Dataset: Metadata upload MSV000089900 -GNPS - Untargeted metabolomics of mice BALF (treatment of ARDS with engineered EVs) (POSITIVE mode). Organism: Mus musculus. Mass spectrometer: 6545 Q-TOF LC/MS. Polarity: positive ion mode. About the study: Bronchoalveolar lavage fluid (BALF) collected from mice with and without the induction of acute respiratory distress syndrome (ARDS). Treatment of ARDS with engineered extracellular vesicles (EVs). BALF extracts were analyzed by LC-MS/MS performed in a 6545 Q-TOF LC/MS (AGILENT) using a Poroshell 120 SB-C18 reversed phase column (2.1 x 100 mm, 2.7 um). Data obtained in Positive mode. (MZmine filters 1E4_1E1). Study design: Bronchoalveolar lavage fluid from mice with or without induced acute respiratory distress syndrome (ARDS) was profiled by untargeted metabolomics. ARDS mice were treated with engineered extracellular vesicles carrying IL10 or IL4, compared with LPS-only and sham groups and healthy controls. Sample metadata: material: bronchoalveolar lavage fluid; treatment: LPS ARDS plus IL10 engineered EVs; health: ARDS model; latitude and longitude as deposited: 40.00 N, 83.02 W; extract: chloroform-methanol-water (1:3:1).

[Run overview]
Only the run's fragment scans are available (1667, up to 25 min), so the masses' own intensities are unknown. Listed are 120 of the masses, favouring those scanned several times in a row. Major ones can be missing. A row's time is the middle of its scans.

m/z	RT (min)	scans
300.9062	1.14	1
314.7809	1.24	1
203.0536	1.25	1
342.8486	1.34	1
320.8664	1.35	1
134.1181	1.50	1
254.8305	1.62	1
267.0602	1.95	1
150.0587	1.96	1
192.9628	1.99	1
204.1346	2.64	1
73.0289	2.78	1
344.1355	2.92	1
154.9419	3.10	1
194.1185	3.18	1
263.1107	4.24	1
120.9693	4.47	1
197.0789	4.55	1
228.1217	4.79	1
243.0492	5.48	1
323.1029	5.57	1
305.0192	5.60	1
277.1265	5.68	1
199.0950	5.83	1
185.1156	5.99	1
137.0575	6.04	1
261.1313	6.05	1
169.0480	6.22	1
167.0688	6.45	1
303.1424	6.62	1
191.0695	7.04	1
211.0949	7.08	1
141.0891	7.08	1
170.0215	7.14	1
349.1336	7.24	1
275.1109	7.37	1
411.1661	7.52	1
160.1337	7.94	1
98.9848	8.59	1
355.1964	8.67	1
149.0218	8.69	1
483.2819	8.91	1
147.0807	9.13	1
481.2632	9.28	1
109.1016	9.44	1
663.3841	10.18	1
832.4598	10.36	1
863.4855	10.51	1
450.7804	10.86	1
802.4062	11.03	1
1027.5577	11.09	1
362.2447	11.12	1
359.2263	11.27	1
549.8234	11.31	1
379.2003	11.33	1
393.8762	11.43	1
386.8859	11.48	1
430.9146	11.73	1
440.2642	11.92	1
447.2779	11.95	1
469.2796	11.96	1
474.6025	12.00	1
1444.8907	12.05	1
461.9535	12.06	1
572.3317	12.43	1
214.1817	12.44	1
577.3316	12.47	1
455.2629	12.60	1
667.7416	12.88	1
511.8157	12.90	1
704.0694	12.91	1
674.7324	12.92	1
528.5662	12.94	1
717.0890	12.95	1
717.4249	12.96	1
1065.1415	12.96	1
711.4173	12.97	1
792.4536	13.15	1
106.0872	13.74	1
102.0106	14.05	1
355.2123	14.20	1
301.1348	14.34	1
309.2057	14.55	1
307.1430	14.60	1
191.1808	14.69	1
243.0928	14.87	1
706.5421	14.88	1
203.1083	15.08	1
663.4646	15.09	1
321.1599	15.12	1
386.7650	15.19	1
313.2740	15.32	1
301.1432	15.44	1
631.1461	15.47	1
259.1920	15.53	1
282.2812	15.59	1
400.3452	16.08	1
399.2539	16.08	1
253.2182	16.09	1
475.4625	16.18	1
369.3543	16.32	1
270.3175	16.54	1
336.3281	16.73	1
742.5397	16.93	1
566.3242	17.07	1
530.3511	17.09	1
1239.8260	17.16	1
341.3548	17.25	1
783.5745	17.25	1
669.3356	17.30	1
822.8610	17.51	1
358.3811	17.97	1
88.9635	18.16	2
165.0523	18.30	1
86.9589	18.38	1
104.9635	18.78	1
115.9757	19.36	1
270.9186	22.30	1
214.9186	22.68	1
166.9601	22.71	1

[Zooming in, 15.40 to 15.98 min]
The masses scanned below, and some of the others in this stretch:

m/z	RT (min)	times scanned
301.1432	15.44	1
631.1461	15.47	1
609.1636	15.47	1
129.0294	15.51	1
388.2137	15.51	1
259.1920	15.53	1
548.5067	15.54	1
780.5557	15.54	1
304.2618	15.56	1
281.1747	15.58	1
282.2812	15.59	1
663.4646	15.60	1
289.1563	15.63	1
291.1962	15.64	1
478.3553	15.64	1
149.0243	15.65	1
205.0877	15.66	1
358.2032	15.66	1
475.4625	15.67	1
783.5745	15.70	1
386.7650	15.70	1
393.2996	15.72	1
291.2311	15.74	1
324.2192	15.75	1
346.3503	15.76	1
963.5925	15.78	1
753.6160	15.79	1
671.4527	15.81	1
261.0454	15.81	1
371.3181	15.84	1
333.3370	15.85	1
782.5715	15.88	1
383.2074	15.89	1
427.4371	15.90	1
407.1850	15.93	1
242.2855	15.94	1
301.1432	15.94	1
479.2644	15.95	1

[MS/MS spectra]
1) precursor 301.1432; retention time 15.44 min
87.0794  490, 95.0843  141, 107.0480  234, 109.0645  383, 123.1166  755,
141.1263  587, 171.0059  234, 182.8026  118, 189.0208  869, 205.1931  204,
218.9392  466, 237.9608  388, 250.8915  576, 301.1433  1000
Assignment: The ion is C16H22NaO4+. A better scan would help confirm this.

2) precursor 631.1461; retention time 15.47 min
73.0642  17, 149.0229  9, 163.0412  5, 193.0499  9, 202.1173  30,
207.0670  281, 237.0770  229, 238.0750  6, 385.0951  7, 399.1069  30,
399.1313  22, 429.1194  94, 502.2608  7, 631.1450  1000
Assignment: C31H28NaO13+; most likely C31H28O13 as [M+Na]+. No structure assigned. This ion alone may not settle the call.
Assigned peaks:
  m/z 73.0642 C4H9O+
  m/z 207.0670 C11H11O4+
  m/z 237.0770 C12H13O5+
  m/z 631.1450 C31H28NaO13+ (precursor)

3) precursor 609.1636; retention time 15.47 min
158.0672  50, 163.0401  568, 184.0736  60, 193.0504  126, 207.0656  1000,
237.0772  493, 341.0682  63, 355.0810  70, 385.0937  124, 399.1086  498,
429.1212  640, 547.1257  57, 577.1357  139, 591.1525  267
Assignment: Elutes with scan 2, and the two masses fit one molecule, C31H28O13, as [M+Na]+ there and [M+H]+ here. That would make the ion C31H29O13+.
Assigned peaks:
  m/z 163.0401 C9H7O3+
  m/z 193.0504 C10H9O4+
  m/z 207.0656 C11H11O4+
  m/z 237.0772 C12H13O5+
  m/z 341.0682 C18H13O7+
  m/z 355.0810 C19H15O7+
  m/z 385.0937 C20H17O8+
  m/z 399.1086 C21H19O8+
  m/z 429.1212 C22H21O9+
  m/z 547.1257 C29H23O11+ (C2H6O2 lost)
  m/z 577.1357 C30H25O12+ (CH4O lost)
  m/z 591.1525 C31H27O12+ (H2O lost)

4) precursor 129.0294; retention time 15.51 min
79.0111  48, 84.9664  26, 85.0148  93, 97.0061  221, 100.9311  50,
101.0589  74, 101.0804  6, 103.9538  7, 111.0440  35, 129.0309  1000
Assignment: Ion formula probably C4H5N2O3+. A better scan would help confirm this.

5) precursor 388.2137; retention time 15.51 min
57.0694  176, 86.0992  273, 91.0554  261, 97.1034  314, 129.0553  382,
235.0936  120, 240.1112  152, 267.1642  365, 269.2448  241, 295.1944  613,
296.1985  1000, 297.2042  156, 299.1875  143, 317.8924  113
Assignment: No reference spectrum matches. Formula: undetermined.

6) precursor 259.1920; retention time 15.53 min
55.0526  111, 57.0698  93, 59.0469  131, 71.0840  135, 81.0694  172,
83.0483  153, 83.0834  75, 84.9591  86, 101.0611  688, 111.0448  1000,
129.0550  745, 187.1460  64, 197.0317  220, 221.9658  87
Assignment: Likely Mono(2-ethylhexyl) adipate, CCCCC(CC)COC(=O)CCCCC(=O)O or a close isomer (C14H26O4, [M+H]+). Likely class: Fatty Acyls.
Assigned peaks:
  m/z 57.0698 C4H9+
  m/z 81.0694 C6H9+
  m/z 83.0483 C5H7O+
  m/z 101.0611 C5H9O2+
  m/z 111.0448 C6H7O2+
  m/z 129.0550 C6H9O3+
Chance of each structure for C14H26O4 [M+H]+:
  Mono(2-ethylhexyl) adipate, CCCCC(CC)COC(=O)CCCCC(=O)O, p=38%
  Diisobutyl adipate, CC(C)COC(=O)CCCCC(=O)OCC(C)C, p=4%
  something else, p=58%

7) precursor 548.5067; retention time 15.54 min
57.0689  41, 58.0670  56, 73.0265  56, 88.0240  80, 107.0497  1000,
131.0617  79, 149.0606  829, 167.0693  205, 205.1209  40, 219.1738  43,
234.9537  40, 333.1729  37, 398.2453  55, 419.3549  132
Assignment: Likely Irganox 1076, CCCCCCCCCCCCCCCCCCOC(=O)CCc1cc(C(C)(C)C)c(O)c(C(C)(C)C)c1 or a close isomer (C35H62O3, [M+NH4]+). Likely class: Fatty Acyls.
Assigned peaks:
  m/z 57.0689 C4H9+
  m/z 107.0497 C7H7O+
  m/z 149.0606 C9H9O2+
  m/z 219.1738 C15H23O+
  m/z 419.3549 C27H47O3+
Chance of each structure for C35H62O3 [M+NH4]+:
  Irganox 1076, CCCCCCCCCCCCCCCCCCOC(=O)CCc1cc(C(C)(C)C)c(O)c(C(C)(C)C)c1, p=35%
  octadecyl 3-(2,3-ditert-butyl-4-hydroxyphenyl)propanoate, CCCCCCCCCCCCCCCCCCOC(=O)CCc1ccc(O)c(C(C)(C)C)c1C(C)(C)C, p=5%
  something else, p=60%

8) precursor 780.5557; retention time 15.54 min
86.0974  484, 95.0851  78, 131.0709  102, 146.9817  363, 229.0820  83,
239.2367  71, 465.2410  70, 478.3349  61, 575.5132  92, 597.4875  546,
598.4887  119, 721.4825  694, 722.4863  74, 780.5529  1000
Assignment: C42H80NNaO8P+; most likely C42H80NO8P as [M+Na]+. No structure assigned. Likely class: Glycerophospholipids.
Assigned peaks:
  m/z 86.0974 C5H12N+
  m/z 95.0851 C7H11+
  m/z 131.0709 C6H11O3+
  m/z 146.9817 C2H5NaO4P+
  m/z 239.2367 C16H31O+
  m/z 465.2410 C23H39NaO6P+
  m/z 478.3349 C24H49NO6P+
  m/z 721.4825 C39H71NaO8P+ (C3H9N lost)
  m/z 780.5529 C42H80NNaO8P+ (precursor)

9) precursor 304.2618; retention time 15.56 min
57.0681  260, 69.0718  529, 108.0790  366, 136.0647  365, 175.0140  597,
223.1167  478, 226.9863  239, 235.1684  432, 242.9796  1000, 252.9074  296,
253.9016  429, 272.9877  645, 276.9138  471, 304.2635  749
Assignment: The ion is C18H35NNaO+. This ion alone may not settle the call. Some main peaks are unassigned, so the spectrum may be mixed.

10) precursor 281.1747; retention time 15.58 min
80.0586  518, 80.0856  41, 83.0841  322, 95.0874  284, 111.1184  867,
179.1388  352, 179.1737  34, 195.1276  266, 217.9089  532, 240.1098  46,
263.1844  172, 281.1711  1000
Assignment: Elutes with scan 6, and the two masses fit one molecule, C14H26O4, as [M+H]+ there and [M+Na]+ here. So this ion is probably C14H26NaO4+.
Assigned peaks:
  m/z 95.0874 C7H11+
  m/z 111.1184 C8H15+
  m/z 281.1711 C14H26NaO4+ (precursor)
Chance of each structure for C14H26O4 [M+Na]+:
  Valproate pivoxil, CCCC(CCC)C(=O)OCOC(=O)C(C)(C)C, p=13%
  something else, p=87%

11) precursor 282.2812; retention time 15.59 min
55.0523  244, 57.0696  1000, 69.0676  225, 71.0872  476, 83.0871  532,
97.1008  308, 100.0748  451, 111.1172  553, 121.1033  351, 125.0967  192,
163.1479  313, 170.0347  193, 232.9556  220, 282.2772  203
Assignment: The ion is C18H36NO+.
Assigned peaks:
  m/z 57.0696 C4H9+
  m/z 71.0872 C5H11+
  m/z 83.0871 C6H11+
  m/z 97.1008 C7H13+
  m/z 100.0748 C5H10NO+
  m/z 111.1172 C8H15+
  m/z 125.0967 C8H13O+
  m/z 282.2772 C18H36NO+ (precursor)

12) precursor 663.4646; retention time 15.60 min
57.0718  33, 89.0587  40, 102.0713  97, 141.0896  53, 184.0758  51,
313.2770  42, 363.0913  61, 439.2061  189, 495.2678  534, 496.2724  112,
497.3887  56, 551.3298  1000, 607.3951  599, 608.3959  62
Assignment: Likely Tris(2,4-di-tert-butylphenyl)phosphate, CC(C)(C)c1ccc(OP(=O)(Oc2ccc(C(C)(C)C)cc2C(C)(C)C)Oc2ccc(C(C)(C)C)cc2C(C)(C)C)c(C(C)(C)C)c1 or a close isomer (C42H63O4P, [M+H]+). Likely class: Organic phosphoric acids and derivatives.
Assigned peaks:
  m/z 439.2061 C26H32O4P+
  m/z 495.2678 C30H40O4P+
  m/z 551.3298 C34H48O4P+
  m/z 607.3951 C38H56O4P+ (C4H8 lost)
Chance of each structure for C42H63O4P [M+H]+:
  Tris(2,4-di-tert-butylphenyl)phosphate, CC(C)(C)c1ccc(OP(=O)(Oc2ccc(C(C)(C)C)cc2C(C)(C)C)Oc2ccc(C(C)(C)C)cc2C(C)(C)C)c(C(C)(C)C)c1, p=40%
  something else, p=60%

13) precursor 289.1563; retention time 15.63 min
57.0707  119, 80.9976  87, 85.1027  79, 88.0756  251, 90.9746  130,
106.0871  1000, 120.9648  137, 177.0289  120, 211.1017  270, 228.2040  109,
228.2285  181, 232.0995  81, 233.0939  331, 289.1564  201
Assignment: The ion is C12H27NaO4P+. This ion alone may not settle the call. Some main peaks are unassigned, so the spectrum may be mixed.

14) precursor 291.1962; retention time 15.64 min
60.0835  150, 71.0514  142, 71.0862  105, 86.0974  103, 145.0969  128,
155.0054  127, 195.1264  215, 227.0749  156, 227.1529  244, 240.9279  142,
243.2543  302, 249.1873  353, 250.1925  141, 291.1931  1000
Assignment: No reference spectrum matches. Formula: undetermined.

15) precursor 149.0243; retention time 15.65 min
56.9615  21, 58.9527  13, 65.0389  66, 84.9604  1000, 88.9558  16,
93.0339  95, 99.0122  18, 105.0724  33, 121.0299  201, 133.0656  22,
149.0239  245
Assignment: Ion formula probably C8H5O3+. Some main peaks are unassigned, so the spectrum may be mixed.

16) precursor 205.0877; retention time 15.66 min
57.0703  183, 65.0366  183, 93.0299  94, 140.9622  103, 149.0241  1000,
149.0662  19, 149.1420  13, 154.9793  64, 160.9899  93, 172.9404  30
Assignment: The ion is C12H13O3+. Likely class: Benzene and substituted derivatives.
Assigned peaks:
  m/z 57.0703 C4H9+
  m/z 149.0241 C8H5O3+ (C4H8 lost)

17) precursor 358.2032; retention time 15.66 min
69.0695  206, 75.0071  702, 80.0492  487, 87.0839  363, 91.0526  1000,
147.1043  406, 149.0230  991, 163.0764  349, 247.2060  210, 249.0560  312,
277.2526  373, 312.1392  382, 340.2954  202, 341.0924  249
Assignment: Ion formula probably C21H28NO4+.
Assigned peaks:
  m/z 69.0695 C5H9+
  m/z 75.0071 C2H3O3+
  m/z 80.0492 C5H6N+
  m/z 149.0230 C8H5O3+
  m/z 163.0764 C10H11O2+

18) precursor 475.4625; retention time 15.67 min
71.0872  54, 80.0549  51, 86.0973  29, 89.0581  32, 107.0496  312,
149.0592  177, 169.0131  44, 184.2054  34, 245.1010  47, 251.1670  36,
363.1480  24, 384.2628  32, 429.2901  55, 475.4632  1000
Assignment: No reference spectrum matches. Formula: undetermined.

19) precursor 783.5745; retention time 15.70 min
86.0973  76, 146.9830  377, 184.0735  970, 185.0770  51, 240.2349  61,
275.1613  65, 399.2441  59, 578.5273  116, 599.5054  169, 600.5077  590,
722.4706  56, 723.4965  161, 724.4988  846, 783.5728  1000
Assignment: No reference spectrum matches. Formula: undetermined. Neutral losses: C3H9N to 724.4988.

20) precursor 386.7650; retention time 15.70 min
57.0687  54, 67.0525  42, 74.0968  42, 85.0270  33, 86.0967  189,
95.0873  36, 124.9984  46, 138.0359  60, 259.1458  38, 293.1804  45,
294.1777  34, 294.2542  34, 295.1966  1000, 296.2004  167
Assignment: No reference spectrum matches. Formula: undetermined.

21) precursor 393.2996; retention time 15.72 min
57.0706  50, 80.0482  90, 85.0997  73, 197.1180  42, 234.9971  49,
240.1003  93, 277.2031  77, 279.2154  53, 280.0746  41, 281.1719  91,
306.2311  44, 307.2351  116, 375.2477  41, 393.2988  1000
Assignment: Ion formula probably C22H42NaO4+. This ion alone may not settle the call.

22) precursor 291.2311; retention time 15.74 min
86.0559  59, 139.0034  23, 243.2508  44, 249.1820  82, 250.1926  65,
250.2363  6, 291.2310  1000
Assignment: C17H32NaO2+; most likely C17H32O2 as [M+Na]+. No structure assigned. This ion alone may not settle the call.
Assigned peaks:
  m/z 249.1820 C14H26NaO2+ (C3H6 lost)
  m/z 291.2310 C17H32NaO2+ (precursor)

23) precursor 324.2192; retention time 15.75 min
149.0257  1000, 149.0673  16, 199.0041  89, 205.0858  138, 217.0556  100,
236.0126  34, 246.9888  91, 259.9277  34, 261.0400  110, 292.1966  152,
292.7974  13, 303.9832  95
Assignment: Ion formula probably C18H30NO4+.

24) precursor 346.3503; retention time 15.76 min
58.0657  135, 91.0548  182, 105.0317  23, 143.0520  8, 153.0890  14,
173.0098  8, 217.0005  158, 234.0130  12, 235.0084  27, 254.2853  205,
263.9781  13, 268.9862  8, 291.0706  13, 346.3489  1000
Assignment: [M]+ of C24H44N; a weak lead is benzyl-dimethyl-pentadecylazanium, CCCCCCCCCCCCCCC[N+](C)(C)Cc1ccccc1 or something close to it. Likely class: Benzene and substituted derivatives.
Assigned peaks:
  m/z 58.0657 C3H8N+
  m/z 91.0548 C7H7+
  m/z 254.2853 C17H36N+ (C7H8 lost)
  m/z 346.3489 C24H44N+ (precursor)

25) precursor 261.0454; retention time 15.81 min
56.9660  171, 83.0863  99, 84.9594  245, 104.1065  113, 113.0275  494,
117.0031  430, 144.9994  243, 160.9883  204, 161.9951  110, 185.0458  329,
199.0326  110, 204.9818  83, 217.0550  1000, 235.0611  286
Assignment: Likely calcium adduct ion: CaC12H13O4+.

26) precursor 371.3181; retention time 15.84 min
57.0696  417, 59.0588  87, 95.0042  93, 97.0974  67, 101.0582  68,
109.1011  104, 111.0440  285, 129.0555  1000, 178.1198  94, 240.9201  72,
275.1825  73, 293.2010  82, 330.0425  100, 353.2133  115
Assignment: The ion is C22H43O4+.
Assigned peaks:
  m/z 57.0696 C4H9+
  m/z 109.1011 C8H13+
  m/z 111.0440 C6H7O2+
  m/z 129.0555 C6H9O3+

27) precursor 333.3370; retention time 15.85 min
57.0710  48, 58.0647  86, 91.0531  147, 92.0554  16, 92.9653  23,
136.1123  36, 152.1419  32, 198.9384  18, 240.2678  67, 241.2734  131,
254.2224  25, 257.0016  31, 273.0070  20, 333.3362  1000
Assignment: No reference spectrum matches. Formula: undetermined.

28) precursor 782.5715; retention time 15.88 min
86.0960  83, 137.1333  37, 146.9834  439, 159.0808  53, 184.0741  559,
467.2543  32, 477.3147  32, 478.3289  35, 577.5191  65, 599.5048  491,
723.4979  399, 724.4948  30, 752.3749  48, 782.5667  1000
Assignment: The ion is C42H82NNaO8P+. Likely class: Glycerophospholipids.
Assigned peaks:
  m/z 86.0960 C5H12N+
  m/z 137.1333 C10H17+
  m/z 159.0808 C11H11O+
  m/z 467.2543 C23H41NaO6P+
  m/z 477.3147 C26H47NaO4P+
  m/z 723.4979 C39H73NaO8P+ (C3H9N lost)
  m/z 724.4948 C38H72NNaO8P+ (C4H10 lost)
  m/z 782.5667 C42H82NNaO8P+ (precursor)

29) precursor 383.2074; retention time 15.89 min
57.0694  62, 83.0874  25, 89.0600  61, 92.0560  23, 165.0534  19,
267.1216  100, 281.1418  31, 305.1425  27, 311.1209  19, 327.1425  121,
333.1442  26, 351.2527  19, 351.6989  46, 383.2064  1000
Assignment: [M+Na]+ of C18H32O7; best candidate, uncertain: Tributyl citrate, CCCCOC(=O)CC(O)(CC(=O)OCCCC)C(=O)OCCCC.
Assigned peaks:
  m/z 57.0694 C4H9+
  m/z 89.0600 C4H9O2+
  m/z 165.0534 C7H10NaO3+
  m/z 267.1216 C12H20NaO5+
  m/z 281.1418 C15H21O5+
  m/z 327.1425 C14H24NaO7+ (C4H8 lost)
  m/z 383.2064 C18H32NaO7+ (precursor)
Chance of each structure for C18H32O7 [M+Na]+:
  Tributyl citrate, CCCCOC(=O)CC(O)(CC(=O)OCCCC)C(=O)OCCCC, p=56%
  tris(2-methylpropyl) 2-hydroxypropane-1,2,3-tricarboxylate, CC(C)COC(=O)CC(O)(CC(=O)OCC(C)C)C(=O)OCC(C)C, p=4%
  something else, p=40%

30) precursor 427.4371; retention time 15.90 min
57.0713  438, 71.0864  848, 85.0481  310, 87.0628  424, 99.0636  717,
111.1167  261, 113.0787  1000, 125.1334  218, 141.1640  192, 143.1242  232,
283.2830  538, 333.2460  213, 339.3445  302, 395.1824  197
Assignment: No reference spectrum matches. Formula: undetermined.

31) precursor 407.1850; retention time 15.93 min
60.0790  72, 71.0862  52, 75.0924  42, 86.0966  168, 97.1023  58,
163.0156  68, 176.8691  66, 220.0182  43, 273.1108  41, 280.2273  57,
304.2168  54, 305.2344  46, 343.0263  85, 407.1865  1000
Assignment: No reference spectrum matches. Formula: undetermined.

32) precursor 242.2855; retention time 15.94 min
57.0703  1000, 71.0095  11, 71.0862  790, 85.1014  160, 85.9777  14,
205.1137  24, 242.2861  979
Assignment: The ion is C16H36N+. Likely class: Organonitrogen compounds.
Assigned peaks:
  m/z 57.0703 C4H9+
  m/z 71.0862 C5H11+
  m/z 85.1014 C6H13+
  m/z 242.2861 C16H36N+ (precursor)

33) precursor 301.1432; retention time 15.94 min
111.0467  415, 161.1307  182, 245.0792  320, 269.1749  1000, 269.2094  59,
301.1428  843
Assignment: Ion formula probably C16H22NaO4+. Some main peaks are unassigned, so the spectrum may be mixed.

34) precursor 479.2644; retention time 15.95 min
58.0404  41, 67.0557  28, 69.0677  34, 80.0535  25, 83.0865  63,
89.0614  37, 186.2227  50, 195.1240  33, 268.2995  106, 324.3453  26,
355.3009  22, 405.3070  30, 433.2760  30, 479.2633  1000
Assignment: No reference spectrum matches. Formula: undetermined.

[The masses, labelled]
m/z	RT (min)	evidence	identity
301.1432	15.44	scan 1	probably C16H22NaO4+
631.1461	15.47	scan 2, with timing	probably [M+Na]+ of the molecule that gives 609.1636 (C31H28O13)
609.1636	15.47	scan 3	probably C31H28O13 [M+H]+
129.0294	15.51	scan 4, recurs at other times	tentatively C4H5N2O3+ (perhaps background, or a peak's tail)
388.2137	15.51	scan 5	unknown
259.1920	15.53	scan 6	likely Mono(2-ethylhexyl) adipate or an isomer, C14H26O4 [M+H]+, usually a lab contaminant
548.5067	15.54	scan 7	likely Irganox 1076 or an isomer, C35H62O3 [M+NH4]+, usually a lab contaminant
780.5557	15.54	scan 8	probably C42H80NO8P [M+Na]+
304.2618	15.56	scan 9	probably C18H35NNaO+ (the spectrum may be mixed)
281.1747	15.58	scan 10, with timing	probably [M+Na]+ of the molecule that gives 259.1920 (likely Mono(2-ethylhexyl) adipate or an isomer), usually a lab contaminant
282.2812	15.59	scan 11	C18H36NO+
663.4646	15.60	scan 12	likely Tris(2,4-di-tert-butylphenyl)phosphate or an isomer, C42H63O4P [M+H]+, usually a lab contaminant
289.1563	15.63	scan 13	probably C12H27NaO4P+ (the spectrum may be mixed)
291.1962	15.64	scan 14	unknown
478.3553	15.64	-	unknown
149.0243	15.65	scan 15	tentatively C8H5O3+ (the spectrum may be mixed)
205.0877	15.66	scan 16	C12H13O3+
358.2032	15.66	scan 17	tentatively C21H28NO4+
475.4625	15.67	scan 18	unknown
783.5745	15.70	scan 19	unknown
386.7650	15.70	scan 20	unknown
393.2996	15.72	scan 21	tentatively C22H42NaO4+
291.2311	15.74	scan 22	probably C17H32O2 [M+Na]+
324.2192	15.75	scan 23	tentatively C18H30NO4+
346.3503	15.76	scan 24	tentatively benzyl-dimethyl-pentadecylazanium or an isomer, C24H44N [M]+, usually a lab contaminant
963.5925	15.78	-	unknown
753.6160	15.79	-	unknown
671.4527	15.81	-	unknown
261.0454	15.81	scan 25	probably a calcium adduct ion
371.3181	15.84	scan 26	C22H43O4+
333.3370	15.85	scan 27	unknown
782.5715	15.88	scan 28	C42H82NNaO8P+
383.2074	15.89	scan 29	tentatively Tributyl citrate, C18H32O7 [M+Na]+, usually a lab contaminant
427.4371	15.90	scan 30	unknown
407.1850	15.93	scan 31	unknown
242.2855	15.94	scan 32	C16H36N+
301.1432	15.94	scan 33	tentatively C16H22NaO4+ (the spectrum may be mixed)
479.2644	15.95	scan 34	unknown

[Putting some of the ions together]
- At 15.47 min, 2 masses probably come from one molecule, C31H28O13: 609.1636 [M+H]+ and 631.1461 [M+Na]+.
- At 15.53 min, 2 masses probably come from one molecule, likely Mono(2-ethylhexyl) adipate or an isomer (C14H26O4), usually a lab contaminant: 259.1920 [M+H]+ and 281.1747 [M+Na]+.